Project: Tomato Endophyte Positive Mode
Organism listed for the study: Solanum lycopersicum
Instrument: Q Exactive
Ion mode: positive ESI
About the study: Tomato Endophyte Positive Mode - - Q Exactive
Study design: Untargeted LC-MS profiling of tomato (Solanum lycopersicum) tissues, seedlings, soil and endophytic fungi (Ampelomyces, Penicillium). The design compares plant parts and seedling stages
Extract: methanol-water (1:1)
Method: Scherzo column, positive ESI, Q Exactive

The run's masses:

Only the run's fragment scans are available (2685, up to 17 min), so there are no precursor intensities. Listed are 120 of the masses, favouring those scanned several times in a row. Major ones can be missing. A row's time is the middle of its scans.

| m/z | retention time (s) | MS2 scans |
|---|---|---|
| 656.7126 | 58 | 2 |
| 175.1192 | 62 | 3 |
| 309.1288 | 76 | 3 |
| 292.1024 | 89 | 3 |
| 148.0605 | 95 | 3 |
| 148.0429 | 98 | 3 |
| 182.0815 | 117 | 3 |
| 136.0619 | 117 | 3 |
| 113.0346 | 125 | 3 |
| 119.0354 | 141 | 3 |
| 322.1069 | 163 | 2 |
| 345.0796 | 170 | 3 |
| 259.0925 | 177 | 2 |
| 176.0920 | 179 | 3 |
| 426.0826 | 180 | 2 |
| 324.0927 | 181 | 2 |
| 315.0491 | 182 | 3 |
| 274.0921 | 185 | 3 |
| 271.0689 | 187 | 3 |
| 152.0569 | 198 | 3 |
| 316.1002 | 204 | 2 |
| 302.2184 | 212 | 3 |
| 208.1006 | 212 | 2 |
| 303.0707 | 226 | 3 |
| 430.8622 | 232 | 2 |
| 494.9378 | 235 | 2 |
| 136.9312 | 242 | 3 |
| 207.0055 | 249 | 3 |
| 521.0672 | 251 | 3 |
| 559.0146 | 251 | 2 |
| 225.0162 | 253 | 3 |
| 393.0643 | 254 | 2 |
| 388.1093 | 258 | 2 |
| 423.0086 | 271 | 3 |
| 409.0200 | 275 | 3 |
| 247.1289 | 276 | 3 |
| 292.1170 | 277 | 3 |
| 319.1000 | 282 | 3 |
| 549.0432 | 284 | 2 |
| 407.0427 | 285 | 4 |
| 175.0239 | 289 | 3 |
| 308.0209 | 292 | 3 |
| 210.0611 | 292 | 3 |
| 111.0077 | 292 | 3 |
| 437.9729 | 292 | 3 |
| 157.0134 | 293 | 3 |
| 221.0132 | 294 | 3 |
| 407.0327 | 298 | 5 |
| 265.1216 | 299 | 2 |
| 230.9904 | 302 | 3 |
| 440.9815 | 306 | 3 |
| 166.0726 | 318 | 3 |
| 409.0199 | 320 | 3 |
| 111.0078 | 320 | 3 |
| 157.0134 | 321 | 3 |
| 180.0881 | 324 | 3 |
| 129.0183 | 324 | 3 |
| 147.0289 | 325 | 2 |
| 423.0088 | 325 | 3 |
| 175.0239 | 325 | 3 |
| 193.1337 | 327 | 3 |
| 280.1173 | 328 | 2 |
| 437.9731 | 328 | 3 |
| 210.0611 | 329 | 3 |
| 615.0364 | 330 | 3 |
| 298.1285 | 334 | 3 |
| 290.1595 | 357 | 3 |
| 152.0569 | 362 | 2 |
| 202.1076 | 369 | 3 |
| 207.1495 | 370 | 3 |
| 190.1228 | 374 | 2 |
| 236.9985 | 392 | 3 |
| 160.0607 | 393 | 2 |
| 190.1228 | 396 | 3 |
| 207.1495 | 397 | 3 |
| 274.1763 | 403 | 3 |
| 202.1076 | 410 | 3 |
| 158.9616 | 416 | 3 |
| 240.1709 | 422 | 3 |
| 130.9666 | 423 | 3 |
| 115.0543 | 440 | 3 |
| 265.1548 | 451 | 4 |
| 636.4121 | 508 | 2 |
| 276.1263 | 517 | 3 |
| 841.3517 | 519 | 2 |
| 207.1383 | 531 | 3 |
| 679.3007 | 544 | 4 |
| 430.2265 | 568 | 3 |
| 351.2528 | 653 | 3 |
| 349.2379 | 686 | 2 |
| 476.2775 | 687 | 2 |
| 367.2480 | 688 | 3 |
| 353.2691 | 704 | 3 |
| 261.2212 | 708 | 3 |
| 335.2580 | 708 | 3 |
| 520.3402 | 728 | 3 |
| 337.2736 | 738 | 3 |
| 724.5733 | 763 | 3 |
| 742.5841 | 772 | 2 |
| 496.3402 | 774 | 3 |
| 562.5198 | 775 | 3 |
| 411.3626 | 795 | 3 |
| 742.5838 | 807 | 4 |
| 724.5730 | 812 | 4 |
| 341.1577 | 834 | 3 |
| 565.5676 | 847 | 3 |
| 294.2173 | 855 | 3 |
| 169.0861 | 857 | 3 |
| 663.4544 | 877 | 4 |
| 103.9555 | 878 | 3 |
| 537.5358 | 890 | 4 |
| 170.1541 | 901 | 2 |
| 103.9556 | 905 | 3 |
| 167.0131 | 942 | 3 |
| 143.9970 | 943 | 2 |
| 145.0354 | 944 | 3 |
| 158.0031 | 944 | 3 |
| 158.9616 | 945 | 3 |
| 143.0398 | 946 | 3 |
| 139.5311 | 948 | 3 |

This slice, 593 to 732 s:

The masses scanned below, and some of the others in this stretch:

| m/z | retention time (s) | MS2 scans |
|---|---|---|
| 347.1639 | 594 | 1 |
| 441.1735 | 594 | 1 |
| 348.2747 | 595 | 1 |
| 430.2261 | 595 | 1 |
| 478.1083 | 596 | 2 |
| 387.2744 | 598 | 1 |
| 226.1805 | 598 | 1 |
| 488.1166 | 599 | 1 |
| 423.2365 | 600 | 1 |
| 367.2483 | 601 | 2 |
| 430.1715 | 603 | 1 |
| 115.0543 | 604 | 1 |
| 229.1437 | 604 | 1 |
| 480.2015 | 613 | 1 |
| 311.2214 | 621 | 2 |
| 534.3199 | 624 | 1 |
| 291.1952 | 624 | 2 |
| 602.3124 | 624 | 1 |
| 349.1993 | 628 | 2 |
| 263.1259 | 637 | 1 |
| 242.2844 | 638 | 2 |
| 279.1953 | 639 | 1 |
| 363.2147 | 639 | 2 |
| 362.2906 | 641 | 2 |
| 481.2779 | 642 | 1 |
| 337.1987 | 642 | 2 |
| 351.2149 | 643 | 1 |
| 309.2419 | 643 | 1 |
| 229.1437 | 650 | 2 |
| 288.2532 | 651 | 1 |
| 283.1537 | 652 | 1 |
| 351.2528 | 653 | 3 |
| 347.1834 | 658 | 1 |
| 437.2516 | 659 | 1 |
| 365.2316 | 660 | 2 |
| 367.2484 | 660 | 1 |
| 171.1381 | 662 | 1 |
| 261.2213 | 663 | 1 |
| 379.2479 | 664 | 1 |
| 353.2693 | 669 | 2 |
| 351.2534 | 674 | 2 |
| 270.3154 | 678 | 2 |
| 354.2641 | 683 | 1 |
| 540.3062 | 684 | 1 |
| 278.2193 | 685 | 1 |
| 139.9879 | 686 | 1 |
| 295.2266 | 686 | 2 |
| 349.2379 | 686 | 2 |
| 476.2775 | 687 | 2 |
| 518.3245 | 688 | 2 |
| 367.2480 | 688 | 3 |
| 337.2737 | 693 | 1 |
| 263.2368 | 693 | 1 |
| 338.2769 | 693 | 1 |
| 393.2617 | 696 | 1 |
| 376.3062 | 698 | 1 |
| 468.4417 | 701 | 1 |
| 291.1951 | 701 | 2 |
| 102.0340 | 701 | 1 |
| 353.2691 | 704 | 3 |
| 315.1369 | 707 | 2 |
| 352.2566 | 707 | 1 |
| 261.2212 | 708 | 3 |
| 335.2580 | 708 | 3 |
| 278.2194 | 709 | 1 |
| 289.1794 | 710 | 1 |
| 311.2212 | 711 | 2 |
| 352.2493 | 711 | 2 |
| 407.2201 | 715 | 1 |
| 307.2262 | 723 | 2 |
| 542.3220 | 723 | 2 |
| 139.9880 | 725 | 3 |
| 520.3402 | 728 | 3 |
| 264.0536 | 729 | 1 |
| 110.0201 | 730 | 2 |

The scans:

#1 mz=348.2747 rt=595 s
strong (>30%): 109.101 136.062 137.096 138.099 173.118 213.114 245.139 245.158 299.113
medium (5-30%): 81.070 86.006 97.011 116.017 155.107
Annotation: Best ion formula, uncertain: C18H38NO5+.

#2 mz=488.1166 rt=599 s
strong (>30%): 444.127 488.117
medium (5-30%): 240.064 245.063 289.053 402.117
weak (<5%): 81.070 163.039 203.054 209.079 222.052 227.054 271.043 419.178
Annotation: Ion C21H23NNaO11+, likely [M+Na]+ of C21H23NO11; structure open. Confidence 0.92.
Fragment ions: 488.117 C21H23NNaO11+ precursor | 444.127 C20H23NNaO9+ (CO2 lost) | 402.117 C18H21NNaO8+ (C3H2O3 lost) | 289.053 C9H14NaO9+ (C12H9NO2 lost) | 245.063 C8H14NaO7+ | 240.064 C12H11NNaO3+ | 203.054 C6H12NaO6+ | 81.070 C6H9+

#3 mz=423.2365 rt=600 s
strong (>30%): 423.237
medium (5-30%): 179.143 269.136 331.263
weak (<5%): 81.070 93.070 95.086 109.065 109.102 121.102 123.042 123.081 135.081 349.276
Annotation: Low-mass fragments fit 123.081 C8H11O+, 121.102 C9H13+, 109.102 C8H13+, 109.065 C7H9O+, 95.086 C7H11+, 93.070 C7H9+, 81.070 C6H9+.

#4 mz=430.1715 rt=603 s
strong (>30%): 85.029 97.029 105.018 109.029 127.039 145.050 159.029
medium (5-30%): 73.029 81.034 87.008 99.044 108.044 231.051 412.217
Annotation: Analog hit: a known compound | Cc1cc(OC2OC(COC(=O)CC(=O)O)C(O)C(O)C2O)c(C(C)C)cc1O | [M+NH4]+ | delta -2.0157 | -H2. Likely C19H24O10, observed as [M+NH4]+. The scaffold is a hypothesis.
Fragment ions: 231.051 C9H11O7+ (C10H17NO3 lost) | 159.029 C6H7O5+ | 145.050 C6H9O4+ | 127.039 C6H7O3+ | 109.029 C6H5O2+ | 108.044 C6H6NO+ | 105.018 C3H5O4+ | 99.044 C5H7O2+ | 97.029 C5H5O2+ | 87.008 C3H3O3+ | 85.029 C4H5O2+ | 81.034 C5H5O+ | 73.029 C3H5O2+

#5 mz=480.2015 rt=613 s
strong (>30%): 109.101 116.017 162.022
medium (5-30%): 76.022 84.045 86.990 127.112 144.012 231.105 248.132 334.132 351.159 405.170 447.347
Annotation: Ion C19H34N3O9S+, likely [M+H]+ of C19H33N3O9S; structure open. Confidence 0.97. Class: Carboxylic acids and derivatives.
Fragment ions: 405.170 C17H29N2O7S+ (C2H5NO2 lost) | 351.159 C14H27N2O6S+ (C5H7NO3 lost) | 334.132 C14H24NO6S+ (C5H10N2O3 lost) | 248.132 C11H22NO3S+ | 231.105 C11H19O3S+ | 162.022 C5H8NO3S+ | 144.012 C5H6NO2S+ | 127.112 C8H15O+ | 116.017 C4H6NOS+ | 109.101 C8H13+ | 86.990 C3H3OS+ | 84.045 C4H6NO+ | 76.022 C2H6NS+
Candidates for C19H33N3O9S [M+H]+, with the chance of each: CCCCCCC(SCC(NC(=O)CCC(N)C(=O)O)C(=O)NCC(=O)O)C(O)C(=O)O (in silico) 0.11 | NC(CCC(=O)NC(CSC(CCCCCCO)CC(=O)O)C(=O)NCC(=O)O)C(=O)O (in silico) 0.04 | not listed 0.85

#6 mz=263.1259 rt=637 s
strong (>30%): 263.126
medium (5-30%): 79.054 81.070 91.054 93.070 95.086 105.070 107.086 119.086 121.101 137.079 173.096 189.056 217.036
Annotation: The ion is C13H20NaO4+. Another ion of the same compound would help confirm this. Confidence 0.98.
Fragment ions: 263.126 C13H20NaO4+ precursor | 173.096 C12H13O+ | 121.101 C9H13+ (C4H7NaO4 lost) | 119.086 C9H11+ (C4H9NaO4 lost) | 107.086 C8H11+ (C5H9NaO4 lost) | 105.070 C8H9+ (C5H11NaO4 lost) | 95.086 C7H11+ (C6H9NaO4 lost) | 93.070 C7H9+ (C6H11NaO4 lost) | 91.054 C7H7+ (C6H13NaO4 lost) | 81.070 C6H9+ (C7H11NaO4 lost) | 79.054 C6H7+ (C7H13NaO4 lost)

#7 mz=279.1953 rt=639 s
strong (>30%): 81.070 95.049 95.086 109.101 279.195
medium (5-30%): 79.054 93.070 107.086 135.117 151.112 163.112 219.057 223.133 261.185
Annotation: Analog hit: FA 18:4 | [M+H]+ | delta +1.9793 | +O -CH2. So [M+H]+ of C17H26O3. The link is tentative.
Fragment ions: 279.195 C17H27O3+ precursor | 261.185 C17H25O2+ (H2O lost) | 223.133 C13H19O3+ (C4H8 lost) | 163.112 C11H15O+ (C6H12O2 lost) | 151.112 C10H15O+ (C7H12O2 lost) | 135.117 C10H15+ (C7H12O3 lost) | 109.101 C8H13+ (C9H14O3 lost) | 107.086 C8H11+ (C9H16O3 lost) | 95.086 C7H11+ (C10H16O3 lost) | 95.049 C6H7O+ (C11H20O2 lost) | 93.070 C7H9+ (C10H18O3 lost) | 81.070 C6H9+ (C11H18O3 lost) | 79.054 C6H7+

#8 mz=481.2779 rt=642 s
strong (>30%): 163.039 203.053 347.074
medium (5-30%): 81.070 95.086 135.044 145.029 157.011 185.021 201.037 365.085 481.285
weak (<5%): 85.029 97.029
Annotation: Ion C24H42NaO8+, likely [M+Na]+ of C24H42O8; structure open. A better scan would help confirm this. Confidence 0.86.
Fragment ions: 203.053 C6H12NaO6+ | 201.037 C6H10NaO6+ | 163.039 C9H7O3+ | 157.011 C4H6NaO5+ | 145.029 C9H5O2+ | 135.044 C8H7O2+ | 95.086 C7H11+ | 81.070 C6H9+

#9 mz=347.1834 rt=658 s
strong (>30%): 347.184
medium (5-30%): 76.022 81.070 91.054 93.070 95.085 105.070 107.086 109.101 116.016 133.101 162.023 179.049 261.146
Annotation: Ion C18H28NaO5+, likely [M+Na]+ of C18H28O5; structure open. Confidence 0.91.
Fragment ions: 347.184 C18H28NaO5+ precursor | 261.146 C14H22NaO3+ (C4H6O2 lost) | 133.101 C10H13+ | 109.101 C8H13+ | 107.086 C8H11+ | 105.070 C8H9+ | 95.085 C7H11+ | 93.070 C7H9+ | 91.054 C7H7+ | 81.070 C6H9+

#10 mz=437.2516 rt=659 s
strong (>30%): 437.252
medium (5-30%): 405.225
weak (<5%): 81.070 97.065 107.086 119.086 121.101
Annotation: Best ion formula, uncertain: C22H38NaO7+. Confidence 0.71.
Fragment ions: 437.252 C22H38NaO7+ precursor | 405.225 C21H34NaO6+ (CH4O lost) | 121.101 C9H13+ | 81.070 C6H9+

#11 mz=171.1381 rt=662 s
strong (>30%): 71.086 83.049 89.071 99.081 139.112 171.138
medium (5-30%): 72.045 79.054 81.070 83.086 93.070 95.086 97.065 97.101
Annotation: Ion C10H19O2+, likely [M+H]+ of C10H18O2; structure open. Confidence 0.85.
Fragment ions: 171.138 C10H19O2+ precursor | 139.112 C9H15O+ (CH4O lost) | 99.081 C6H11O+ (C4H8O lost) | 97.101 C7H13+ (C3H6O2 lost) | 97.065 C6H9O+ (C4H10O lost) | 95.086 C7H11+ (C3H8O2 lost) | 93.070 C7H9+ | 83.086 C6H11+ (C4H8O2 lost) | 83.049 C5H7O+ (C5H12O lost) | 81.070 C6H9+ (C4H10O2 lost) | 79.054 C6H7+ | 71.086 C5H11+ (C5H8O2 lost)

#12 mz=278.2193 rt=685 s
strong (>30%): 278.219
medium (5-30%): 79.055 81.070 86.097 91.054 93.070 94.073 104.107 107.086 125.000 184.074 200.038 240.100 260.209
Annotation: Losses from the precursor: H2O to 260.209. Low-mass fragments fit 104.107 C5H14NO+, 86.097 C5H12N+, 81.070 C6H9+.

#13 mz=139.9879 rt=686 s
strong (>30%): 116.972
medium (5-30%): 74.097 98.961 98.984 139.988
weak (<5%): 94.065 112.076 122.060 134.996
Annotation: Reads as inorganic or metal-containing ion. Confidence 0.80.

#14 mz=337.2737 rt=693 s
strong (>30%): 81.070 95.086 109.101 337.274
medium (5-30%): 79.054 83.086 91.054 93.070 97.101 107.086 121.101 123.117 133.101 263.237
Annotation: A weak lead: MG 18:2, C21H38O4, [M+H-H2O]+. Confidence 0.58.
Fragment ions: 337.274 C21H37O3+ precursor | 263.237 C18H31O+ (C3H6O2 lost) | 133.101 C10H13+ | 123.117 C9H15+ | 121.101 C9H13+ | 109.101 C8H13+ | 107.086 C8H11+ | 97.101 C7H13+ | 95.086 C7H11+ | 93.070 C7H9+ | 91.054 C7H7+ | 83.086 C6H11+ | 81.070 C6H9+ | 79.054 C6H7+

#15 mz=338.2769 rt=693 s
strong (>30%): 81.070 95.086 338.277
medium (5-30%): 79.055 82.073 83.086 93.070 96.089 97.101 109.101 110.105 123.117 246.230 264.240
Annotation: A weak lead: MG 18:2, C21H38O4, [M+H-H2O]+. The selected precursor is its M+1 isotope peak. Confidence 0.54.

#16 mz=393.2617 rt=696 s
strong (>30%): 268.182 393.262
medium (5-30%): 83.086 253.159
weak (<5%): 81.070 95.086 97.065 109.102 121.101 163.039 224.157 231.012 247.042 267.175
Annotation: Low-mass fragments fit 121.101 C9H13+, 109.102 C8H13+, 97.065 C6H9O+, 95.086 C7H11+, 83.086 C6H11+, 81.070 C6H9+.

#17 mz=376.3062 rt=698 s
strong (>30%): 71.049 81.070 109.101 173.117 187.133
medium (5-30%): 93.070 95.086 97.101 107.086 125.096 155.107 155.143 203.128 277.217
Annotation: Ion C20H42NO5+, likely [M+NH4]+ of C20H38O5; structure open. Confidence 0.88. Class: Fatty Acyls.
Fragment ions: 277.217 C18H29O2+ | 203.128 C10H19O4+ (C10H23NO lost) | 187.133 C10H19O3+ (C10H23NO2 lost) | 173.117 C9H17O3+ | 155.143 C10H19O+ | 155.107 C9H15O2+ | 125.096 C8H13O+ | 109.101 C8H13+ | 107.086 C8H11+ | 97.101 C7H13+ | 95.086 C7H11+ | 93.070 C7H9+ | 81.070 C6H9+ | 71.049 C4H7O+

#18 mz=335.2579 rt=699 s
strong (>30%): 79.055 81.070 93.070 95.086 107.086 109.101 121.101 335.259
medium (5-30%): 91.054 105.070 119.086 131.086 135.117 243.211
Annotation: A weak lead: MG 18:3, C21H36O4, [M+H-H2O]+. Confidence 0.69.
Fragment ions: 335.259 C21H35O3+ precursor | 243.211 C18H27+ (C3H8O3 lost) | 135.117 C10H15+ | 131.086 C10H11+ | 121.101 C9H13+ | 119.086 C9H11+ | 109.101 C8H13+ | 107.086 C8H11+ | 105.070 C8H9+ | 95.086 C7H11+ | 93.070 C7H9+ | 91.054 C7H7+ | 81.070 C6H9+ | 79.055 C6H7+

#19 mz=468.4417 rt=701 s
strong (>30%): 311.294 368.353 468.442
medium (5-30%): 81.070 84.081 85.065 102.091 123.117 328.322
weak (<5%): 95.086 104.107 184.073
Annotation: [M+H]+ of C29H57NO3; probably CCCCCCCCCCCCCCCCCC(=O)OCCN1C(C)(C)CC(O)CC1(C)C or a near isomer. Confidence 0.70. Class: Fatty Acyls.
Fragment ions: 468.442 C29H58NO3+ precursor | 368.353 C23H46NO2+ (C6H12O lost) | 328.322 C20H42NO2+ (C9H16O lost) | 311.294 C20H39O2+ (C9H19NO lost) | 123.117 C9H15+ | 104.107 C5H14NO+ | 102.091 C5H12NO+ | 95.086 C7H11+ | 85.065 C5H9O+ | 84.081 C5H10N+ | 81.070 C6H9+

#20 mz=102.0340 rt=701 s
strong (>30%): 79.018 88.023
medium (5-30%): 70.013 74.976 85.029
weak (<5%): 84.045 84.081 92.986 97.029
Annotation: Not annotated.

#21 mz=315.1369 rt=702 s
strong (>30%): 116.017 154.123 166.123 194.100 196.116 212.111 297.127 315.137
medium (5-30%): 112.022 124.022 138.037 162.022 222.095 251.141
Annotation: Losses from the precursor: H2O to 297.127. Low-mass fragments fit 166.123 C10H16NO+, 154.123 C9H16NO+. Ranked ion formulas (unconfirmed): C14H23N2O4S+ 0.41.

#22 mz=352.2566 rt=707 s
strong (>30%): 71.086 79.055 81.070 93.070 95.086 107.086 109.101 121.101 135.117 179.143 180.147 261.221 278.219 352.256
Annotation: The ion is C21H35O4+. The selected precursor is its M+1 isotope peak. Confidence 0.96.

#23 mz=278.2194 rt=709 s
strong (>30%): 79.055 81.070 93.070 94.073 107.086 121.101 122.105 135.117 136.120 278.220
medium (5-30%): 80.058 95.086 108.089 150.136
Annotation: The ion is C18H29O2+. Confidence 0.95. Class: Fatty Acyls. The selected precursor is its M+1 isotope peak.

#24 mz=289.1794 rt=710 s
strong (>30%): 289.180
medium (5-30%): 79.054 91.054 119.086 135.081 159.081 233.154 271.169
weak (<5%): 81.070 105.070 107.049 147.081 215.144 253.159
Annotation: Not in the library, but it fragments like a known compound (CCCCC=CC=CC1=C(C=CCCCCC(=O)O)CCC1=O) offset by -28.0313 = -C2H4. That gives C18H24O3 ([M+H]+). The formula is firmer than the structure.
Fragment ions: 289.180 C18H25O3+ precursor | 271.169 C18H23O2+ (H2O lost) | 253.159 C18H21O+ (2 H2O lost) | 215.144 C15H19O+ (C3H6O2 lost) | 159.081 C11H11O+ (C7H14O2 lost) | 147.081 C10H11O+ (C8H14O2 lost) | 135.081 C9H11O+ (C9H14O2 lost) | 119.086 C9H11+ (C9H14O3 lost) | 107.049 C7H7O+ (C11H18O2 lost) | 105.070 C8H9+ (C10H16O3 lost) | 91.054 C7H7+ (C11H18O3 lost) | 81.070 C6H9+ | 79.054 C6H7+

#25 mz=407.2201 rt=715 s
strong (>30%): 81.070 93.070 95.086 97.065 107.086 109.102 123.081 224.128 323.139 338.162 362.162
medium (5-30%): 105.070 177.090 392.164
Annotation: Best ion formula, uncertain: C21H36KO5+. Another ion of the same compound would help confirm this. Confidence 0.75.
Fragment ions: 123.081 C8H11O+ | 109.102 C8H13+ | 107.086 C8H11+ | 105.070 C8H9+ | 97.065 C6H9O+ | 95.086 C7H11+ | 93.070 C7H9+ | 81.070 C6H9+

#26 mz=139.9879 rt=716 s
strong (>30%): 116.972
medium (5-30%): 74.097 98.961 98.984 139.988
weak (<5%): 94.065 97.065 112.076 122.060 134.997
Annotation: Reads as inorganic or metal-containing ion. Confidence 0.80.

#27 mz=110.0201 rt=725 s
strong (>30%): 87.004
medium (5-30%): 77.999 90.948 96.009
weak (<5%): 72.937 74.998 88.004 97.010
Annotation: Reads as inorganic or metal-containing ion. Confidence 0.92.

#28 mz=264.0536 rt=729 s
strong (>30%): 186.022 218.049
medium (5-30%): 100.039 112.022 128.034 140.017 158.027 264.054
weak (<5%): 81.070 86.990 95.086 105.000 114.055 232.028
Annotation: Ion C9H14NO6S+, likely [M+H]+ of C9H13NO6S; structure open. Confidence 0.96. Class: Carboxylic acids and derivatives.
Fragment ions: 264.054 C9H14NO6S+ precursor | 218.049 C8H12NO4S+ (CH2O2 lost) | 186.022 C7H8NO3S+ (C2H6O3 lost) | 158.027 C6H8NO2S+ (C3H6O4 lost) | 140.017 C6H6NOS+ (C3H8O5 lost) | 128.034 C5H6NO3+ (C4H8O3S lost) | 112.022 C5H6NS+ (C4H8O6 lost) | 105.000 C3H5O2S+ (C6H9NO4 lost) | 100.039 C4H6NO2+ (C5H8O4S lost)

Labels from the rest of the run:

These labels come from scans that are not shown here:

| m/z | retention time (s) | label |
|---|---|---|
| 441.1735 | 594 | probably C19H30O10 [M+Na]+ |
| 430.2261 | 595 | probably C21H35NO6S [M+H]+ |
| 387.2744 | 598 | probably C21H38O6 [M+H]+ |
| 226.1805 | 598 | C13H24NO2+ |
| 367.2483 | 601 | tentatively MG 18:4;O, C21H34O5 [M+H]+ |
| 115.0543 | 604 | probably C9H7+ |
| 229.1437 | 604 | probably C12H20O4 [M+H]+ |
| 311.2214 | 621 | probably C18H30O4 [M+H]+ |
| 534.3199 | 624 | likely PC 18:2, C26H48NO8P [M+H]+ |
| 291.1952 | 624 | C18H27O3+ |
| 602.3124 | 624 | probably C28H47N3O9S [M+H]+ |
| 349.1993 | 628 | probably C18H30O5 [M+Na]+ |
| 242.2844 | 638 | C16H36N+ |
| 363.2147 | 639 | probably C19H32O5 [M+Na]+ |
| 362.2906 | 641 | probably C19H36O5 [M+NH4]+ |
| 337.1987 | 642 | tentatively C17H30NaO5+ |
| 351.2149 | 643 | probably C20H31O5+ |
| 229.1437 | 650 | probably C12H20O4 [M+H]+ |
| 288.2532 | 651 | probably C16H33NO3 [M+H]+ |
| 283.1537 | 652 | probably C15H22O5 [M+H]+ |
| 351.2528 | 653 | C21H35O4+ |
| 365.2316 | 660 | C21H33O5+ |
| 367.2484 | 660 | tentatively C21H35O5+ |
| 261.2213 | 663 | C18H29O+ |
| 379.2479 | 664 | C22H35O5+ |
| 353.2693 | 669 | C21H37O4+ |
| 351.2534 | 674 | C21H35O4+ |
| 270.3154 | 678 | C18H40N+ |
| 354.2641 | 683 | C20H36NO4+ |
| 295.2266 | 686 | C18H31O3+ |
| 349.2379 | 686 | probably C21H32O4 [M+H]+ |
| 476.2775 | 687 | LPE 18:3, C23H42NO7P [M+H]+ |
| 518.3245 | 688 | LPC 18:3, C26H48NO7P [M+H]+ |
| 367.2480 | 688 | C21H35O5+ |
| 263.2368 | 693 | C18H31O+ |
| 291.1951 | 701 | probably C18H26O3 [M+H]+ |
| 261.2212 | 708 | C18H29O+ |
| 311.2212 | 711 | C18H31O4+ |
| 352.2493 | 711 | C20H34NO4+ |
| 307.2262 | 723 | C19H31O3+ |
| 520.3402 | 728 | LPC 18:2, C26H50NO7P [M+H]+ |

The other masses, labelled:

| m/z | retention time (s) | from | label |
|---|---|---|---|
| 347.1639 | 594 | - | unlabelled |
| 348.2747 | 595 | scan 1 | tentatively C18H38NO5+ |
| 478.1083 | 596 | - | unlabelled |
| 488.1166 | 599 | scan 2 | probably C21H23NO11 [M+Na]+ |
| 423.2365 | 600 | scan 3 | unlabelled |
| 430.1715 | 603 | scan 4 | probably C19H24O10 [M+NH4]+ |
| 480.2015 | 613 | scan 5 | probably C19H33N3O9S [M+H]+ |
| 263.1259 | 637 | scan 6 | probably C13H20NaO4+ |
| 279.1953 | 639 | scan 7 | probably C17H26O3 [M+H]+ |
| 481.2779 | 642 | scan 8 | probably C24H42O8 [M+Na]+ |
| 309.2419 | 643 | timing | probably [M+H-2H2O]+ of the molecule that gives 362.2906 (C19H36O5) |
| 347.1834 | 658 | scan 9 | probably C18H28O5 [M+Na]+ |
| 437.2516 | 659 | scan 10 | tentatively C22H38NaO7+ |
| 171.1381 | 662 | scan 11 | probably C10H18O2 [M+H]+ |
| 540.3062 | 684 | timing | probably [M+Na]+ of the molecule that gives 518.3245 (LPC 18:3) |
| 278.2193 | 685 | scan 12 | unlabelled |
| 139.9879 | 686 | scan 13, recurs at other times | probably an inorganic or metal-containing ion (perhaps background, or a peak's tail) |
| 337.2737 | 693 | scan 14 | tentatively MG 18:2, C21H38O4 [M+H-H2O]+ |
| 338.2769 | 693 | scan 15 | perhaps an isotope peak of C21H37O3+ |
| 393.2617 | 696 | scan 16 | unlabelled |
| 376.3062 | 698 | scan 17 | probably C20H38O5 [M+NH4]+ |
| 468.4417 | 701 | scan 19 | likely CCCCCCCCCCCCCCCCCC(=O)OCCN1C(C)(C)CC(O)CC1(C)C or an isomer, C29H57NO3 [M+H]+, usually a lab contaminant |
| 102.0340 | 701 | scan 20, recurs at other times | unlabelled (perhaps background, or a peak's tail) |
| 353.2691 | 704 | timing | probably [M+H]+ of the molecule that gives 335.2580 (tentatively MG 18:3) |
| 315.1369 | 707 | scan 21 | unlabelled |
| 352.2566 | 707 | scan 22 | perhaps an isotope peak of C21H35O4+ |
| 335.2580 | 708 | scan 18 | tentatively MG 18:3, C21H36O4 [M+H-H2O]+ |
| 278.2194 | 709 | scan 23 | perhaps an isotope peak of C18H29O2+ |
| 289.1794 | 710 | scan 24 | probably C18H24O3 [M+H]+ |
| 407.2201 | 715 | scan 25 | tentatively C21H36KO5+ |
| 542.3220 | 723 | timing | probably [M+Na]+ of the molecule that gives 520.3402 (LPC 18:2) |
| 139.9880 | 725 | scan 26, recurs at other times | probably an inorganic or metal-containing ion (perhaps background, or a peak's tail) |
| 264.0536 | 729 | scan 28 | probably C9H13NO6S [M+H]+ |
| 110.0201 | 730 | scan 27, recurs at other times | probably an inorganic or metal-containing ion (perhaps background, or a peak's tail) |

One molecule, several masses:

- At 641 s, 2 masses probably come from one molecule, C19H36O5: 362.2906 [M+NH4]+ and 309.2419 [M+H-2H2O]+.
- At 688 s, 2 masses probably come from one molecule, LPC 18:3 (C26H48NO7P): 518.3245 [M+H]+ and 540.3062 [M+Na]+.
- At 708 s, 2 masses probably come from one molecule, tentatively MG 18:3 (C21H36O4): 335.2580 [M+H-H2O]+ and 353.2691 [M+H]+.
- At 728 s, 2 masses probably come from one molecule, LPC 18:2 (C26H50NO7P): 520.3402 [M+H]+ and 542.3220 [M+Na]+.